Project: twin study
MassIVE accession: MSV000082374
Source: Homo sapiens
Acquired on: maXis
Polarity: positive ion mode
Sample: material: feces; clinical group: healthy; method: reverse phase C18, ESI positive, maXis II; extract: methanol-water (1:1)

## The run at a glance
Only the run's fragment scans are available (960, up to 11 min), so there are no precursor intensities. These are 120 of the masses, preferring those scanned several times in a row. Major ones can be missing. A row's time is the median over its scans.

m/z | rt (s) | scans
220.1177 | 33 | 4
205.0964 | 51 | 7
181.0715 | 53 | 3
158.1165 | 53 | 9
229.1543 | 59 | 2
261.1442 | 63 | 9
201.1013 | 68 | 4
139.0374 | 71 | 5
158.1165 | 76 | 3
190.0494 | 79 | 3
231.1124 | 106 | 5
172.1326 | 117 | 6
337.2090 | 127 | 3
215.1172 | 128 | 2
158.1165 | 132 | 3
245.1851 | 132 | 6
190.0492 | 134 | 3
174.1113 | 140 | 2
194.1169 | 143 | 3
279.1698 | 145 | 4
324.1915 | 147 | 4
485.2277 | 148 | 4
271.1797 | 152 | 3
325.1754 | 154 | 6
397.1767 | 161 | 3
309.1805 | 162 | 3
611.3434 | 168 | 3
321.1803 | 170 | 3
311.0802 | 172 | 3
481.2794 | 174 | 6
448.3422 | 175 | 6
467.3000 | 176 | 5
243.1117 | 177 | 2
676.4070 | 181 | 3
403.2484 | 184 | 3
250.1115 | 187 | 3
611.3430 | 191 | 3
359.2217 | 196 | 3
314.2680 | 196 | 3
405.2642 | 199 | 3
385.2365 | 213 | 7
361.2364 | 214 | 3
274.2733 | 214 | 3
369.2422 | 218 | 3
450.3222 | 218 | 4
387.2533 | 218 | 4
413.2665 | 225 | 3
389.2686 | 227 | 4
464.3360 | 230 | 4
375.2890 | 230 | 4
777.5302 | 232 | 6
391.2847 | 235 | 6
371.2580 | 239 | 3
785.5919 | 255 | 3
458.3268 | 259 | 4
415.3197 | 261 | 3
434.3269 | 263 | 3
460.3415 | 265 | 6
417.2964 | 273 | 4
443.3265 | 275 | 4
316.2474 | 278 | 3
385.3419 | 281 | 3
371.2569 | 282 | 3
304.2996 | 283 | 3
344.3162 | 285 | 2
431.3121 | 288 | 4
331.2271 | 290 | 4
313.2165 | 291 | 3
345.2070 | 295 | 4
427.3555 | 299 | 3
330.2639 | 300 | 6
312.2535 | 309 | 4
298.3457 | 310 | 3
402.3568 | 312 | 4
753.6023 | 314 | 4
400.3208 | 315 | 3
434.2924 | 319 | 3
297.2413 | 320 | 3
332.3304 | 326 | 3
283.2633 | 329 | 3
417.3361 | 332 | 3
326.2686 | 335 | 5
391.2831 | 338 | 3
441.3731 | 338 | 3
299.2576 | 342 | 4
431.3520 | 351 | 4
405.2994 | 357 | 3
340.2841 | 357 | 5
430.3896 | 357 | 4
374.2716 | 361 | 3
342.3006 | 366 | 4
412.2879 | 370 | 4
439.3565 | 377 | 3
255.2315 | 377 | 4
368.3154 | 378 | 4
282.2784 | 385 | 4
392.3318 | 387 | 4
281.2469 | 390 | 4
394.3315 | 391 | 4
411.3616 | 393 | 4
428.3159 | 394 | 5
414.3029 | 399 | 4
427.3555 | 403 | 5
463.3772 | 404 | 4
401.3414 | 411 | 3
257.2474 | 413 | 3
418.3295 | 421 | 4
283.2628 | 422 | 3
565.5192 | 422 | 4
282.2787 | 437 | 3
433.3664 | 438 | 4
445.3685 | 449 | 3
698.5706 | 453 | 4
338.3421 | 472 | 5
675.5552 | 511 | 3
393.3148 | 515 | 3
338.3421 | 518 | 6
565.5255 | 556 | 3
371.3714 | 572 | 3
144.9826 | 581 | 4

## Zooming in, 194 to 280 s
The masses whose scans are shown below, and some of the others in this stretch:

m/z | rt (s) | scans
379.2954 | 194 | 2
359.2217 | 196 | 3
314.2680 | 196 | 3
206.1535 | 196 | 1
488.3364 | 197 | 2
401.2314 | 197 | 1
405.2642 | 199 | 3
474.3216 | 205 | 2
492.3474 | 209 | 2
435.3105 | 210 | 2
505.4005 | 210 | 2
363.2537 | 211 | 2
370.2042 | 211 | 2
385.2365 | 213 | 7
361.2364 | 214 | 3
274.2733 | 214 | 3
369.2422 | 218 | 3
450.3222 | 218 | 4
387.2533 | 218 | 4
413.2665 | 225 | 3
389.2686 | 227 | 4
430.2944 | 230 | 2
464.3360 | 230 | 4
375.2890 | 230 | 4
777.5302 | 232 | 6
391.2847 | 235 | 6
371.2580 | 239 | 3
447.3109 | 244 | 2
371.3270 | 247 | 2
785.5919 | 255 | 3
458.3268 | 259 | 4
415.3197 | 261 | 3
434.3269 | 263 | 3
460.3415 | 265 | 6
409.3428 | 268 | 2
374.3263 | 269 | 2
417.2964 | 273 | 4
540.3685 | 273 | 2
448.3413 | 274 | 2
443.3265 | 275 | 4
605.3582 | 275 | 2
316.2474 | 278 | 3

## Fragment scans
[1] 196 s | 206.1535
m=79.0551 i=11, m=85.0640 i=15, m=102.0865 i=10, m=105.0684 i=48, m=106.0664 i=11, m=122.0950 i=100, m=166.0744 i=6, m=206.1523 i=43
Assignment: Likely formula C13H19NO ([M+H]+, ion C13H20NO+).
Possible structures for C13H19NO [M+H]+ (probability): N-(2-phenylethyl)pentanamide, CCCCC(=O)NCCc1ccccc1 0.19 | 3-methyl-n-(2-phenylethyl)butanamide, CC(C)CC(=O)NCCc1ccccc1 0.19 | 2-Methylbutyric acid 2-phenylethylamide, CCC(C)C(=O)NCCc1ccccc1 0.03 | not listed 0.59
Peaks: 85.0640 C5H9O+ | 105.0684 C8H9+ | 122.0950 C8H12N+ loss of C5H8O | 206.1523 C13H20NO+ (precursor)

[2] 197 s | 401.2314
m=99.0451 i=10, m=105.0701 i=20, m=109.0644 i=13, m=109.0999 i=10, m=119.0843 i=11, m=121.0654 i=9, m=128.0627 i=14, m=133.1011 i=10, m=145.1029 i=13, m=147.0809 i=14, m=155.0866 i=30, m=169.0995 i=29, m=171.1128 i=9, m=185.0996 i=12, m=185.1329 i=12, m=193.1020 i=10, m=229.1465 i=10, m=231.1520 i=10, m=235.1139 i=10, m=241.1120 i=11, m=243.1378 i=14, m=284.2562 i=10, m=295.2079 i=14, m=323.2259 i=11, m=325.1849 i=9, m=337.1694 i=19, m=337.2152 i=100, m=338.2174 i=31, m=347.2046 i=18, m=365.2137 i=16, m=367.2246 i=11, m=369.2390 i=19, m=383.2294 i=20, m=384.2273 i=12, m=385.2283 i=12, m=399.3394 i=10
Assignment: Ion formula C24H33O5+; adduct and structure open.

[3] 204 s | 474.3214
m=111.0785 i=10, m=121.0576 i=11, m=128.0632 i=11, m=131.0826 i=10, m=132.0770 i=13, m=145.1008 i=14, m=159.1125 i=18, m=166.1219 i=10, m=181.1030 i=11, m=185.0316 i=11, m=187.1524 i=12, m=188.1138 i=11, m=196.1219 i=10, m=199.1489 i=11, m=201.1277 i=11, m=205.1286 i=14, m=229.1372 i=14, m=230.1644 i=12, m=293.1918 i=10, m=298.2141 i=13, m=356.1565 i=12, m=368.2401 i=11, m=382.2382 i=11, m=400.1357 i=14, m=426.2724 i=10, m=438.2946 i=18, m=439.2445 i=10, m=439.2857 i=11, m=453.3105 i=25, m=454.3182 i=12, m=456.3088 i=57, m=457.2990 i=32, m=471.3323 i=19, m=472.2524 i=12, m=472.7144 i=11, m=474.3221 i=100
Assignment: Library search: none. No formula scored well. Mass differences fit H2O to 456.3088. Fragments with one fitting formula: 166.1219 C10H16NO+, 145.1008 C11H13+.

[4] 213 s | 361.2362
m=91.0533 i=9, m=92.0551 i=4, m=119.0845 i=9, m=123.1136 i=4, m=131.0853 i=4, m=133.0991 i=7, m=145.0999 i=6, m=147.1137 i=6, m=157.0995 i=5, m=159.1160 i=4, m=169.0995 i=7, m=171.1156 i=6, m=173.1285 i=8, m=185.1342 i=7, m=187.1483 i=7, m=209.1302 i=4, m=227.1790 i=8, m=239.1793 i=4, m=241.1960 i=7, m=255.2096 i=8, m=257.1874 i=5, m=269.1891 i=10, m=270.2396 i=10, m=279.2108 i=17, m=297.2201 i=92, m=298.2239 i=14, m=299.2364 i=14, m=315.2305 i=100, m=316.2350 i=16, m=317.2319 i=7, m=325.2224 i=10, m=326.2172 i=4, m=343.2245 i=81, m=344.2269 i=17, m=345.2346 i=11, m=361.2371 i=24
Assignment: Likely formula C22H32O4 ([M+H]+, ion C22H33O4+).
Possible structures for C22H32O4 [M+H]+ (probability): CC(C(=O)O)C1CCC2C3CCC4CC5CCC4(C)C3(O5)C(=O)CC12C 0.10 | CC(=O)C1(O)CCC2C3CC=C4CC(OC=O)CCC4(C)C3CCC21C 0.03 | CC(=O)C1(C(=O)O)CCC2C3CC=C4CC(O)CCC4(C)C3CCC21C 0.03 | not listed 0.84
Peaks: 91.0533 C7H7+ | 119.0845 C9H11+ | 145.0999 C11H13+ | 157.0995 C12H13+ | 169.0995 C13H13+ | 171.1156 C13H15+ | 227.1790 C17H23+ | 255.2096 C19H27+ | 257.1874 C18H25O+ | 269.1891 C19H25O+ loss of C3H8O3 | 297.2201 C21H29O+ loss of CH2O2 + H2O | 299.2364 C21H31O+ loss of CH2O3 | 315.2305 C21H31O2+ loss of CH2O2 | 343.2245 C22H31O3+ loss of H2O | 361.2371 C22H33O4+ (precursor)

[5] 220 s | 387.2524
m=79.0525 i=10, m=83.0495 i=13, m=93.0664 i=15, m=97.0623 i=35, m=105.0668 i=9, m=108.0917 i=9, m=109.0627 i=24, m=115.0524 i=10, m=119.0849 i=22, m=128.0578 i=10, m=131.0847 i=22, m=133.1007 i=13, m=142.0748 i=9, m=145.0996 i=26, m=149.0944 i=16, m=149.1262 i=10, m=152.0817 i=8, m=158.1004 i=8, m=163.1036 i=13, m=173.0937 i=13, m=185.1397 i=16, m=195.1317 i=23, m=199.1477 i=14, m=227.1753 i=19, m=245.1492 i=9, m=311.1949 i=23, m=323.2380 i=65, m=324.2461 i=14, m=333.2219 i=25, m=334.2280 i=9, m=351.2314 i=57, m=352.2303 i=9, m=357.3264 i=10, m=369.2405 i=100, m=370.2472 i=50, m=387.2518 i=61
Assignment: Ion formula C24H35O4+; adduct and structure open.
Possible structures for C24H34O4 [M+H]+ (probability): 3,12-Dioxo-5beta-chol-14-en-24-oic Acid, CC(CCC(=O)O)C1CC=C2C3CCC4CC(=O)CCC4(C)C3CC(=O)C21C 0.14 | 3,12-Dioxochol-4-en-24-oic Acid, CC(CCC(=O)O)C1CCC2C3CCC4=CC(=O)CCC4(C)C3CC(=O)C12C 0.13 | 7,12-Dioxochol-5-en-24-oic Acid, CC(CCC(=O)O)C1CCC2C3C(=O)C=C4CCCCC4(C)C3CC(=O)C12C 0.09 | not listed 0.64
Peaks: 83.0495 C5H7O+ | 119.0849 C9H11+ | 131.0847 C10H11+ | 133.1007 C10H13+ | 145.0996 C11H13+ | 149.0944 C10H13O+ | 199.1477 C15H19+ | 351.2314 C24H31O2+ loss of 2 H2O | 369.2405 C24H33O3+ loss of H2O | 370.2472 C24H34O3+• | 387.2518 C24H35O4+ (precursor)

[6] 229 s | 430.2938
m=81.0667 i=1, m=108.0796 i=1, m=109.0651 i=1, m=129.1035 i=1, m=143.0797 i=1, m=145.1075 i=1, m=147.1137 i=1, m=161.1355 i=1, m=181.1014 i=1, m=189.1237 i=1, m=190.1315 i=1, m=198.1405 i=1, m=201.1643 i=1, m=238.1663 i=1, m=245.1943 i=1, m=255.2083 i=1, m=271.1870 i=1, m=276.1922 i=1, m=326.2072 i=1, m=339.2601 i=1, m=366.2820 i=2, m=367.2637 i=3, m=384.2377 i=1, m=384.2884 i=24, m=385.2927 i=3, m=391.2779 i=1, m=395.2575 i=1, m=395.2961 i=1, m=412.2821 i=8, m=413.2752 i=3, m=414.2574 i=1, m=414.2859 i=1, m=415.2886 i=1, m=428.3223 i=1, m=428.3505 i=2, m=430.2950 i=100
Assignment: Ion formula C26H40NO4+; adduct and structure open.
Peaks: 108.0796 C7H10N+ | 109.0651 C7H9O+ | 384.2884 C25H38NO2+ loss of CH2O2 | 395.2575 C26H35O3+ loss of H2O + NH3 | 412.2821 C26H38NO3+ loss of H2O | 430.2950 C26H40NO4+ (precursor)

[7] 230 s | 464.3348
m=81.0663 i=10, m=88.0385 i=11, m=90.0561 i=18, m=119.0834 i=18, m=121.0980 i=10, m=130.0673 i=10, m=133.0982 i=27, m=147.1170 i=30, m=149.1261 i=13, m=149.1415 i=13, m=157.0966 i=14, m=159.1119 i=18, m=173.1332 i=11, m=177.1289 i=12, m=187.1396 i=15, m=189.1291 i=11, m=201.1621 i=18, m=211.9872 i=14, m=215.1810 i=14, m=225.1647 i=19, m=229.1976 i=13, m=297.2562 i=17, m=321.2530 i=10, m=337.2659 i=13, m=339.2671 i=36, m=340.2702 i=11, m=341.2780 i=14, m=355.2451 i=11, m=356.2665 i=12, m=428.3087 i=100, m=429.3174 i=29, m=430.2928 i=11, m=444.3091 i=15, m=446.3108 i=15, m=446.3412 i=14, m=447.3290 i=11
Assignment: Ion formula C27H46NO5+; adduct and structure open.

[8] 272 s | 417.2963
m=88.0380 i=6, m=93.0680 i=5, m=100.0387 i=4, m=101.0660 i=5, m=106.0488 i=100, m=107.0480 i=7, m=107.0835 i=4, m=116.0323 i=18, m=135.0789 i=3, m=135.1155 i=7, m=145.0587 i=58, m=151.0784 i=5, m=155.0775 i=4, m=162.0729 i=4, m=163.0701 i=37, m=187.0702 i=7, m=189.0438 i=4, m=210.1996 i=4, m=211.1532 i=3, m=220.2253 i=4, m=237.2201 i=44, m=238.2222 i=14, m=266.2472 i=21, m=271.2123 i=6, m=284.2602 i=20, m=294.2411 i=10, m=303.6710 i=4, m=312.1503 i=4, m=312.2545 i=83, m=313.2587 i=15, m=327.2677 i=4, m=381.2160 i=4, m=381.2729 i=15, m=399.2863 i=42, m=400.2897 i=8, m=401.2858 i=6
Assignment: Likely formula C21H40N2O6 ([M+H]+, ion C21H41N2O6+).

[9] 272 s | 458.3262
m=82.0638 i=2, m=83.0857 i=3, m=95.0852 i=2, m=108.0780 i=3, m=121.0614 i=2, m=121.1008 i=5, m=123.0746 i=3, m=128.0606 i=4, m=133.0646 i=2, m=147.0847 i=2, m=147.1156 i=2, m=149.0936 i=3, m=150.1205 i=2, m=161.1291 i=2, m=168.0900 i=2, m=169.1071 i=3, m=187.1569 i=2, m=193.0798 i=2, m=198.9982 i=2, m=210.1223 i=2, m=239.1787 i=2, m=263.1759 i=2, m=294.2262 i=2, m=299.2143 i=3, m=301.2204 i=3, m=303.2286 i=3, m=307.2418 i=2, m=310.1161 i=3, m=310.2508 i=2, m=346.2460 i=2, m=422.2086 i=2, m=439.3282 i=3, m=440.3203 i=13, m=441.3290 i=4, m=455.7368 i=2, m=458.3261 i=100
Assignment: Ion formula probably C28H44NO4+.

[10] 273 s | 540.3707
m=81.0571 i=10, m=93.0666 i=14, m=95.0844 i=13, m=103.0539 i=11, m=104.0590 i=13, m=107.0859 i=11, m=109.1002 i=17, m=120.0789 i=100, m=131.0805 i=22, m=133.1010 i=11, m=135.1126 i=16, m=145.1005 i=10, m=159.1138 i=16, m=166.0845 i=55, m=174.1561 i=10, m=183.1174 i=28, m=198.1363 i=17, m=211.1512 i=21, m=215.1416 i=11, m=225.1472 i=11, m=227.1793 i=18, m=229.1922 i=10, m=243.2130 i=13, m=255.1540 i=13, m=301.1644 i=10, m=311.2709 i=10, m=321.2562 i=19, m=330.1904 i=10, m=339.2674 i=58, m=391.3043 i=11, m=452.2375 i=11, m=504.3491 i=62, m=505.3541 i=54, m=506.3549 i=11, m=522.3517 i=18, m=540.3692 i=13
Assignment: Ion formula C33H50NO5+; adduct and structure open. A better scan would help confirm this.

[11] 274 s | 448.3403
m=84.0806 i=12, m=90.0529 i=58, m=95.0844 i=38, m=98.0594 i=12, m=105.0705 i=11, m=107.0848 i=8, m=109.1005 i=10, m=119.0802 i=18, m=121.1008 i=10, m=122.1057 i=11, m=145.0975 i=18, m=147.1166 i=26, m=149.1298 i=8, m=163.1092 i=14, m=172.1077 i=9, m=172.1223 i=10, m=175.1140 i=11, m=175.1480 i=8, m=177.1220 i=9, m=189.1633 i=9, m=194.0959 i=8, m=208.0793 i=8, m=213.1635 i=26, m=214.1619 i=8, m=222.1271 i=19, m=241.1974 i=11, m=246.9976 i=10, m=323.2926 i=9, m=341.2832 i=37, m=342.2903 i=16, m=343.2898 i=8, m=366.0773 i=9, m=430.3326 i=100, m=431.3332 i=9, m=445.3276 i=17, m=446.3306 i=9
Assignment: Ion formula C27H46NO4+; adduct and structure open.

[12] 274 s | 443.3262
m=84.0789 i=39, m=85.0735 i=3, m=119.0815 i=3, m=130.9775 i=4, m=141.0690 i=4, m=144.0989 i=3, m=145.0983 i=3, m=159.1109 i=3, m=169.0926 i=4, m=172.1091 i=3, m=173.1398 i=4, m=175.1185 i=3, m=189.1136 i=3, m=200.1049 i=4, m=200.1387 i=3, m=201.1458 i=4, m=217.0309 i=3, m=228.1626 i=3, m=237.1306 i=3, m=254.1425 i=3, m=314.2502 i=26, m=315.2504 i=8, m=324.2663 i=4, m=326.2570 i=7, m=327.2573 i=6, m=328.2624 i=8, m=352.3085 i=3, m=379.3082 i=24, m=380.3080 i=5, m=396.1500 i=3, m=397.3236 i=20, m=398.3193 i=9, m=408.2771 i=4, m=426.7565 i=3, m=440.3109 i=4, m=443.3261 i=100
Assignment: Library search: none. No formula scored well. Mass differences fit CH2O2 + H2O to 379.3082. Fragments with one fitting formula: 141.0690 C11H9+.

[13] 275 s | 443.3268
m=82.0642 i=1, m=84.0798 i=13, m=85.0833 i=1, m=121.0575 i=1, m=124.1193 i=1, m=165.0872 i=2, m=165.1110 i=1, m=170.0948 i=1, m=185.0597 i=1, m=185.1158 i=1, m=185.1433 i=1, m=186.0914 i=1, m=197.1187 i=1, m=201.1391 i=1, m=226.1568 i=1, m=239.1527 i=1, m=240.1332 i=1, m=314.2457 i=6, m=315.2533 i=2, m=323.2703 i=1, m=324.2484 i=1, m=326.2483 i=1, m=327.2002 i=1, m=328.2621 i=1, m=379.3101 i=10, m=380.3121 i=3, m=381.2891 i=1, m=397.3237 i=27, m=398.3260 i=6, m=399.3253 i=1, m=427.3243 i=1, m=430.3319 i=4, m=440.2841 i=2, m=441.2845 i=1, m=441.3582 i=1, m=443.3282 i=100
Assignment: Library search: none. No formula scored well. Mass differences fit CH2O2 + H2O to 379.3101. Fragments with one fitting formula: 84.0798 C5H10N+. Often a marker: 84.0798 (lysine or pipecolate immonium); isomers are possible.

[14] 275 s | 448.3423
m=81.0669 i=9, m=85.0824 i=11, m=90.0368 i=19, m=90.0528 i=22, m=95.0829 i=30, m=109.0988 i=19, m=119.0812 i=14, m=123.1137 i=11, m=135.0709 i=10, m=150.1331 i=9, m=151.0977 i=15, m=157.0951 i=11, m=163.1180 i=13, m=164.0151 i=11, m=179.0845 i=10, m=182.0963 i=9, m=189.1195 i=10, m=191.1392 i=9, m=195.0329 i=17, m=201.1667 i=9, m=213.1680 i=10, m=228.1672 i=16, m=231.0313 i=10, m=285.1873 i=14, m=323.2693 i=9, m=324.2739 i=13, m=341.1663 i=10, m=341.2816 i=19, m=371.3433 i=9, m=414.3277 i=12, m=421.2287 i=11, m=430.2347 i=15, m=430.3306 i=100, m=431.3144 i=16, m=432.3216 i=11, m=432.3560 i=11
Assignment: Ion formula C27H46NO4+; adduct and structure open. Much of the strong signal is not assigned to this ion.

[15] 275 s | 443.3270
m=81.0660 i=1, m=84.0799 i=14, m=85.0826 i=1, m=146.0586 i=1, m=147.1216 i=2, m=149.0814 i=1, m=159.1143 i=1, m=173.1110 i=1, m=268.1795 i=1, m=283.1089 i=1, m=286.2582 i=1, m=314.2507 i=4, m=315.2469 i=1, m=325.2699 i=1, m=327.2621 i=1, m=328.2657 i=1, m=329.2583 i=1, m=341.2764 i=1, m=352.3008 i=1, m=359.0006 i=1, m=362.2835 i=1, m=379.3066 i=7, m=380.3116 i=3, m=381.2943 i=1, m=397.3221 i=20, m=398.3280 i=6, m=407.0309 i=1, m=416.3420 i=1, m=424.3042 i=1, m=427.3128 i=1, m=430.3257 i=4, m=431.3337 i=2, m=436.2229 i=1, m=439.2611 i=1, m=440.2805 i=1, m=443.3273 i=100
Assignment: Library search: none. Candidate ion formulas, none certain: C24H47N2O3S+, score 0.21. Fragments with one fitting formula: 84.0799 C5H10N+. Often a marker: 84.0799 (lysine or pipecolate immonium); isomers are possible.

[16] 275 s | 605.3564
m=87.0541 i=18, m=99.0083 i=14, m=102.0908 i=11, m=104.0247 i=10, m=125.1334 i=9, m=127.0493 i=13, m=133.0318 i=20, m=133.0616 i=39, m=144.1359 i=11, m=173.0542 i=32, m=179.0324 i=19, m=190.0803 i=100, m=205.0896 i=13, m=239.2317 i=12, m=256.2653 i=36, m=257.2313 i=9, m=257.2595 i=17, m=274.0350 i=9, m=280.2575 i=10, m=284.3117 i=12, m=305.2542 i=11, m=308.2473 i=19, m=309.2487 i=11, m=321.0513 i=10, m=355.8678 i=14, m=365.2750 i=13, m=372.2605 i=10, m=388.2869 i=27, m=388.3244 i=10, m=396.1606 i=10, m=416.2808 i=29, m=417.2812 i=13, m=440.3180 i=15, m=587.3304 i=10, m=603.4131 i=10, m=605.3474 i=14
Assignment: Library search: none. No formula scored well. Fragments with one fitting formula: 173.0542 C6H9N2O4+, 127.0493 C5H7N2O2+, 87.0541 C3H7N2O+.

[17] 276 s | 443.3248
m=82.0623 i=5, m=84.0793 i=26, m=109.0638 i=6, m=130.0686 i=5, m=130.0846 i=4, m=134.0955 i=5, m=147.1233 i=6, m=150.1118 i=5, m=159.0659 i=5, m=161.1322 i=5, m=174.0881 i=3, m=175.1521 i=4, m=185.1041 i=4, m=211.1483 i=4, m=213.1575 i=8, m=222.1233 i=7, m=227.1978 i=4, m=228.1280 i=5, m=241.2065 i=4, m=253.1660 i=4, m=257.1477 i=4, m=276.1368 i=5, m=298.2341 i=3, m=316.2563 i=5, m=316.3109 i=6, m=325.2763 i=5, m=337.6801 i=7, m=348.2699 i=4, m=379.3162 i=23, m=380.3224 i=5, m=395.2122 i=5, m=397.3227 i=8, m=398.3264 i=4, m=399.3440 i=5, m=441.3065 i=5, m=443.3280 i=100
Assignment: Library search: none. No formula scored well. Fragments with one fitting formula: 161.1322 C12H17+, 150.1118 C6H16NO3+, 147.1233 C5H15N4O+, 134.0955 C9H12N+, 84.0793 C5H10N+. Often a marker: 84.0793 (lysine or pipecolate immonium); isomers are possible.

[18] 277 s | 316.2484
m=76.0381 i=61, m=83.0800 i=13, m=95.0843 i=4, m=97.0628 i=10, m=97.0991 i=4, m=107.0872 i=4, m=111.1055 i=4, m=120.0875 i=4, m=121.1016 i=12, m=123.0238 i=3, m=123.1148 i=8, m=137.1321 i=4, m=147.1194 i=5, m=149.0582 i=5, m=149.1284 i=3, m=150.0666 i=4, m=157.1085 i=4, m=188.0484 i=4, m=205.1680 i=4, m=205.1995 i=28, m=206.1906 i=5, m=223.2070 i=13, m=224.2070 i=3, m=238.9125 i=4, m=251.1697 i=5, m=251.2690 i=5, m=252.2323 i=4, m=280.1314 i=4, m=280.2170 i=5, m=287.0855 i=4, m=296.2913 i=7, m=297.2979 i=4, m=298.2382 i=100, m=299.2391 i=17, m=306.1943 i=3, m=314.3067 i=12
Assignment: Ion formula C17H34NO4+; adduct and structure open. A better scan would help confirm this.

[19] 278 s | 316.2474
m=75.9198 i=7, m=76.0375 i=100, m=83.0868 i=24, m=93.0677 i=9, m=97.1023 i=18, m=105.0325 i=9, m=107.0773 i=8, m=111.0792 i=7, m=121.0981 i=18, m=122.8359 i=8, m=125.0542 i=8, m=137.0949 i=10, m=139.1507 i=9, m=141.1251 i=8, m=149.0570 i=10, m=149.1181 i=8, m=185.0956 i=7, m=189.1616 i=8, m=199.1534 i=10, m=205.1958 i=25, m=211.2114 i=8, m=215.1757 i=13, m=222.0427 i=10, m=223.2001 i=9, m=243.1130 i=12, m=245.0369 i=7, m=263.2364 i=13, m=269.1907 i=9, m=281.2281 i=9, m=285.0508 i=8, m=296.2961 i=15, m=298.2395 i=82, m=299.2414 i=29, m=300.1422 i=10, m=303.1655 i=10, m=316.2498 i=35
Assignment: Ion formula C17H34NO4+; adduct and structure open. Much of the strong signal is not assigned to this ion.

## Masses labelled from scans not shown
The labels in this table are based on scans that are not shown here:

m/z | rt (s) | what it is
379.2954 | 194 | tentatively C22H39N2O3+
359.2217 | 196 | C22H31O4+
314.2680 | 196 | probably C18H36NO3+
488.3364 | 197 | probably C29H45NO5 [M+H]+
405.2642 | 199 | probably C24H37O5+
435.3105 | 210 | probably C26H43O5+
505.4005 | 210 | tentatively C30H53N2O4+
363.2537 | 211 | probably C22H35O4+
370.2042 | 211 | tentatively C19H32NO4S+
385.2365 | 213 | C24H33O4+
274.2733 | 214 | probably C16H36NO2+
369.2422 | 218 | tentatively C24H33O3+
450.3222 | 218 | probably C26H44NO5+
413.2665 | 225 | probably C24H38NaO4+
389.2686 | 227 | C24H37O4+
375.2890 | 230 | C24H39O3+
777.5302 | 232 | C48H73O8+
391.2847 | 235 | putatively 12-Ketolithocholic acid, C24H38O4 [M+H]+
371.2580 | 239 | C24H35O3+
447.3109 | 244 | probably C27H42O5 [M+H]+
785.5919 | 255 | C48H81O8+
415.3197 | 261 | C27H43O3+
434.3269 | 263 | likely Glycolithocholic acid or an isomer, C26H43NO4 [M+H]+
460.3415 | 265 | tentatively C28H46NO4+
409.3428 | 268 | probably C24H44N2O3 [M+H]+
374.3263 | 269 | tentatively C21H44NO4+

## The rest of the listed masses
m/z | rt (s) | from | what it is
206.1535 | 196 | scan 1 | probably C13H19NO [M+H]+
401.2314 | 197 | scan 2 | probably C24H33O5+
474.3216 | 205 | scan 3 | not assigned
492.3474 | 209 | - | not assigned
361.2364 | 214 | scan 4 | probably C22H32O4 [M+H]+
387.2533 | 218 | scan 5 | C24H35O4+
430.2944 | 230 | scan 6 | C26H40NO4+
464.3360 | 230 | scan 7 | probably C27H46NO5+
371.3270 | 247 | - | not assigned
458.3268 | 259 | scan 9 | tentatively C28H44NO4+
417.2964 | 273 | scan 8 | probably C21H40N2O6 [M+H]+
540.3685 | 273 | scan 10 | probably C33H50NO5+
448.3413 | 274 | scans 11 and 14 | probably C27H46NO4+
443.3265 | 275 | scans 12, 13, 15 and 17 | not assigned
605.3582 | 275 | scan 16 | not assigned
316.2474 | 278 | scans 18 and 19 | probably C17H34NO4+